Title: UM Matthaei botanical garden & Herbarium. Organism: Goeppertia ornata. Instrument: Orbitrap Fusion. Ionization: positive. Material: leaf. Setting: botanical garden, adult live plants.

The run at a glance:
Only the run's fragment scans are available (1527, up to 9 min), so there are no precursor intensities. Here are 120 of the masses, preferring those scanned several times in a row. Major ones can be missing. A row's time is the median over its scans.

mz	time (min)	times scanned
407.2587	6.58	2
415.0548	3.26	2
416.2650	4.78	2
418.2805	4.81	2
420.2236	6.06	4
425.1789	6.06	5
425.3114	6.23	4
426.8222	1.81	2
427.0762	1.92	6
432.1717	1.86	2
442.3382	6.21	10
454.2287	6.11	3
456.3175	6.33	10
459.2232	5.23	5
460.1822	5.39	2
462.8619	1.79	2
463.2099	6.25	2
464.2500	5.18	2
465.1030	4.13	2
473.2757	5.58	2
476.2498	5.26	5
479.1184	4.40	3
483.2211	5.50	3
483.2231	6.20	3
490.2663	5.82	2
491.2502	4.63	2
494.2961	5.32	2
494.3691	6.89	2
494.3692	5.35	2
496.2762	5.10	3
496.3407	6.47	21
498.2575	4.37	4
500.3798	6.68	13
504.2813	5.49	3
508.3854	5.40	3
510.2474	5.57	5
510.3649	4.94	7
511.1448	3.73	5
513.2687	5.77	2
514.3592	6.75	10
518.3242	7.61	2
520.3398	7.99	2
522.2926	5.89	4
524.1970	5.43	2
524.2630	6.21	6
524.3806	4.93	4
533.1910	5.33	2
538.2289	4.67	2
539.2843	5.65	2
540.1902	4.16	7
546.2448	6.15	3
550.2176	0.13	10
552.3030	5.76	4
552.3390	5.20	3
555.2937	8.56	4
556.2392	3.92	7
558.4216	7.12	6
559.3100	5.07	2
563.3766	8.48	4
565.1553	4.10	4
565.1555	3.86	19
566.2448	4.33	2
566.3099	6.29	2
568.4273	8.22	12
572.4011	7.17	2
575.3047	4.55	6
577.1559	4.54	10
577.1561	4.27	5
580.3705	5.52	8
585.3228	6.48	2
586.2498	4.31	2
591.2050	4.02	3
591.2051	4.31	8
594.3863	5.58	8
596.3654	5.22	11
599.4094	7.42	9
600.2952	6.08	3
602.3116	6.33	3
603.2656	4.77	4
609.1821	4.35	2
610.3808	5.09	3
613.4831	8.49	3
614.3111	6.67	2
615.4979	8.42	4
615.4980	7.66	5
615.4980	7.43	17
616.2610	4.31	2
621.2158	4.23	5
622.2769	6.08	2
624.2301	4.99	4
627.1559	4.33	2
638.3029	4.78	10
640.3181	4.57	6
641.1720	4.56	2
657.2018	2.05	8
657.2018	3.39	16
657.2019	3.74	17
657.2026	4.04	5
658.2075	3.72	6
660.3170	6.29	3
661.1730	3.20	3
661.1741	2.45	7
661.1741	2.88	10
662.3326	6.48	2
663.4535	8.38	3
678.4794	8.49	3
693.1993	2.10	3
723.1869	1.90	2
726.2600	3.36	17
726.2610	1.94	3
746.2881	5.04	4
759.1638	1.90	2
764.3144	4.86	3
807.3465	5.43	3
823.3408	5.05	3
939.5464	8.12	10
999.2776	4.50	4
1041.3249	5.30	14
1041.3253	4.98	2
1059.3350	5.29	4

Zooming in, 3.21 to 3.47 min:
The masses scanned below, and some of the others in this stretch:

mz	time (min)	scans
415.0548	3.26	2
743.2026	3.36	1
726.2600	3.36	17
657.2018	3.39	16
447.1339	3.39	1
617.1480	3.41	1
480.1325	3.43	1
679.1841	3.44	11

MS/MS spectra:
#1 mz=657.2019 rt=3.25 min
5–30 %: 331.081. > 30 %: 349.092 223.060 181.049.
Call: The ion is C29H37O17+. Confidence 0.97. Likely class: Flavonoids.
Peak formulas, by exact mass:
- 181.049 C9H9O4+
- 223.060 C11H11O5+
- 331.081 C17H15O7+
- 349.092 C17H17O8+

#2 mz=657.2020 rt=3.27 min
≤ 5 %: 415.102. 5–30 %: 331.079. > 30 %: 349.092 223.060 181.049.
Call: Ion C29H37O17+, likely [M+H]+ of C29H36O17; structure open. Confidence 0.96. Likely class: Flavonoids.
Peak formulas, by exact mass:
- 181.049 C9H9O4+
- 223.060 C11H11O5+
- 349.092 C17H17O8+
- 415.102 C21H19O9+

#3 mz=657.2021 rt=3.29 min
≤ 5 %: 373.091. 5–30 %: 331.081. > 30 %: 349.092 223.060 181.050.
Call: Ion C29H37O17+, likely [M+H]+ of C29H36O17; structure open. Confidence 0.96. Likely class: Flavonoids.
Peak formulas, by exact mass:
- 181.050 C9H9O4+
- 223.060 C11H11O5+
- 331.081 C17H15O7+
- 349.092 C17H17O8+

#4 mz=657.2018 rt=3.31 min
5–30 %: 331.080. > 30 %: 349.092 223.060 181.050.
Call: The ion is C29H37O17+. Confidence 0.97. Likely class: Flavonoids.
Peak formulas, by exact mass:
- 181.050 C9H9O4+
- 223.060 C11H11O5+
- 349.092 C17H17O8+

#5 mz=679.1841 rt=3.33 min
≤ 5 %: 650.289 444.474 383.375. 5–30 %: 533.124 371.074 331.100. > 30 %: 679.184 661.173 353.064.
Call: Ion C29H36NaO17+, likely [M+Na]+ of C29H36O17; structure open. Confidence 0.99.
Peak formulas, by exact mass:
- 331.100 C12H20NaO9+
- 353.064 C17H14NaO7+
- 371.074 C17H16NaO8+
- 661.173 C29H34NaO16+ (H2O lost)
- 679.184 precursor

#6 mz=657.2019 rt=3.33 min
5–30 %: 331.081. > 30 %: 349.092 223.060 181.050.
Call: Ion C29H37O17+, likely [M+H]+ of C29H36O17; structure open. Confidence 0.96. Likely class: Flavonoids.
Peak formulas, by exact mass:
- 181.050 C9H9O4+
- 223.060 C11H11O5+
- 331.081 C17H15O7+
- 349.092 C17H17O8+

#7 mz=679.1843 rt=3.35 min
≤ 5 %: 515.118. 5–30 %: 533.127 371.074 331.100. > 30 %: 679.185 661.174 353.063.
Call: Ion C29H36NaO17+, likely [M+Na]+ of C29H36O17; structure open. Confidence 0.99.
Peak formulas, by exact mass:
- 331.100 C12H20NaO9+
- 353.063 C17H14NaO7+
- 371.074 C17H16NaO8+
- 515.118 C23H24NaO12+ (C6H12O5 lost)
- 533.127 C23H26NaO13+ (C6H10O4 lost)
- 661.174 C29H34NaO16+ (H2O lost)
- 679.185 precursor

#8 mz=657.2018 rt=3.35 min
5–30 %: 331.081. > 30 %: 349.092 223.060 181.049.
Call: Ion C29H37O17+, likely [M+H]+ of C29H36O17; structure open. Confidence 0.96. Likely class: Flavonoids.
Peak formulas, by exact mass:
- 181.049 C9H9O4+
- 223.060 C11H11O5+
- 331.081 C17H15O7+
- 349.092 C17H17O8+

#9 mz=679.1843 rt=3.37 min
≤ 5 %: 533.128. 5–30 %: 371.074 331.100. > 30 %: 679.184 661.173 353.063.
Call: Ion C29H36NaO17+, likely [M+Na]+ of C29H36O17; structure open. Confidence 0.99.
Peak formulas, by exact mass:
- 331.100 C12H20NaO9+
- 353.063 C17H14NaO7+
- 371.074 C17H16NaO8+
- 533.128 C23H26NaO13+ (C6H10O4 lost)
- 661.173 C29H34NaO16+ (H2O lost)
- 679.184 precursor

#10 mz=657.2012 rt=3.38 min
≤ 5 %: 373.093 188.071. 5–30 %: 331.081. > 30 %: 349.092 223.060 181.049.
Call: Ion C29H37O17+, likely [M+H]+ of C29H36O17; structure open. Confidence 0.95. Likely class: Flavonoids.
Peak formulas, by exact mass:
- 181.049 C9H9O4+
- 223.060 C11H11O5+
- 331.081 C17H15O7+
- 349.092 C17H17O8+
- 373.093 C19H17O8+

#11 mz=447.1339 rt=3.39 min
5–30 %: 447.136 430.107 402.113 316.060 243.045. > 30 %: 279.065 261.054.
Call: Formula only (level 4): ion C28H19N2O4+; adduct uncertain.
Peak formulas, by exact mass:
- 261.054 C17H9O3+ (C11H10N2O lost)
- 279.065 C17H11O4+ (C11H8N2 lost)
- 316.060 C19H10NO4+ (C9H9N lost)
- 402.113 C27H16NO3+ (CH3NO lost)
- 430.107 C28H16NO4+ (NH3 lost)
- 447.136 precursor

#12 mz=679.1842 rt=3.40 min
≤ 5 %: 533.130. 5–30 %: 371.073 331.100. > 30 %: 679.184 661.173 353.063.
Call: Ion C29H36NaO17+, likely [M+Na]+ of C29H36O17; structure open. Confidence 0.99.
Peak formulas, by exact mass:
- 331.100 C12H20NaO9+
- 353.063 C17H14NaO7+
- 371.073 C17H16NaO8+
- 533.130 C25H25O13+
- 661.173 C29H34NaO16+ (H2O lost)
- 679.184 precursor

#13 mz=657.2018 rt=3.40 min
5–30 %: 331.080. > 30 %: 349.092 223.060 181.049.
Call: The ion is C29H37O17+. Confidence 0.97. Likely class: Flavonoids.
Peak formulas, by exact mass:
- 181.049 C9H9O4+
- 223.060 C11H11O5+
- 349.092 C17H17O8+

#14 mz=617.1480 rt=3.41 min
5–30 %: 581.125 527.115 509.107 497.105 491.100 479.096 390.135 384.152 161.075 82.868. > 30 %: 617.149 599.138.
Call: [M+Na]+ of C27H30O15, probably Vicenin 2, O=c1cc(-c2ccc(O)cc2)oc2c(C3OC(CO)C(O)C(O)C3O)c(O)c(C3OC(CO)C(O)C(O)C3O)c(O)c12. Confidence 0.81. Likely class: Flavonoids.
Peak formulas, by exact mass:
- 479.096 C23H20NaO10+ (C4H10O5 lost)
- 491.100 C26H19O10+
- 497.105 C23H22NaO11+ (C4H8O4 lost)
- 527.115 C24H24NaO12+ (C3H6O3 lost)
- 599.138 C27H28NaO14+ (H2O lost)
- 617.149 precursor
Possible structures for C27H30O15 [M+Na]+ (probability):
- Vicenin 2, O=c1cc(-c2ccc(O)cc2)oc2c(C3OC(CO)C(O)C(O)C3O)c(O)c(C3OC(CO)C(O)C(O)C3O)c(O)c12 0.81
- O=c1c(-c2ccc(O)cc2)coc2c(C3OC(CO)C(O)C(O)C3O)c(O)c(C3OC(CO)C(O)C(O)C3O)c(O)c12 0.04
- other 0.15

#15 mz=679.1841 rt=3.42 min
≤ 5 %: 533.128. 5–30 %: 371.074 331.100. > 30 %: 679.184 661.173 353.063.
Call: Ion C29H36NaO17+, likely [M+Na]+ of C29H36O17; structure open. Confidence 0.99.
Peak formulas, by exact mass:
- 331.100 C12H20NaO9+
- 353.063 C17H14NaO7+
- 371.074 C17H16NaO8+
- 533.128 C23H26NaO13+ (C6H10O4 lost)
- 661.173 C29H34NaO16+ (H2O lost)
- 679.184 precursor

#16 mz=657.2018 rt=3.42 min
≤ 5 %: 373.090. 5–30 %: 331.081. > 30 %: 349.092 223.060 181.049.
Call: Ion C29H37O17+, likely [M+H]+ of C29H36O17; structure open. Confidence 0.96. Likely class: Flavonoids.
Peak formulas, by exact mass:
- 181.049 C9H9O4+
- 223.060 C11H11O5+
- 331.081 C17H15O7+
- 349.092 C17H17O8+

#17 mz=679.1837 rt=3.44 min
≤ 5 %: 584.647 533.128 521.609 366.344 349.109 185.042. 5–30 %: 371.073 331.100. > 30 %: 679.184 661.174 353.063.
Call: Ion C29H36NaO17+, likely [M+Na]+ of C29H36O17; structure open. Confidence 0.99.
Peak formulas, by exact mass:
- 185.042 C6H10NaO5+
- 331.100 C12H20NaO9+
- 349.109 C21H17O5+
- 353.063 C17H14NaO7+
- 533.128 C23H26NaO13+ (C6H10O4 lost)
- 661.174 C29H34NaO16+ (H2O lost)
- 679.184 precursor

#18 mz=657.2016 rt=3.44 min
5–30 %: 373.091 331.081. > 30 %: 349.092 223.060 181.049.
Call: Ion C29H37O17+, likely [M+H]+ of C29H36O17; structure open. Confidence 0.96. Likely class: Flavonoids.
Peak formulas, by exact mass:
- 181.049 C9H9O4+
- 223.060 C11H11O5+
- 331.081 C17H15O7+
- 349.092 C17H17O8+

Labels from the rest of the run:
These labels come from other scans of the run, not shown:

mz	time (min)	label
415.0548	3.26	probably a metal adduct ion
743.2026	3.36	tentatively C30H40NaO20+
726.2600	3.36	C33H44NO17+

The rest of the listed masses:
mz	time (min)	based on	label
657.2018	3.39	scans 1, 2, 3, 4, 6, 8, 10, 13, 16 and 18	probably C29H36O17 [M+H]+
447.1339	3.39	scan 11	C28H19N2O4+
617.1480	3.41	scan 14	likely Vicenin 2, C27H30O15 [M+Na]+
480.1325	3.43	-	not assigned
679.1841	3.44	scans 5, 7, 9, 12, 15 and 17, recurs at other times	probably C29H36O17 [M+Na]+ (perhaps background, or a peak's tail)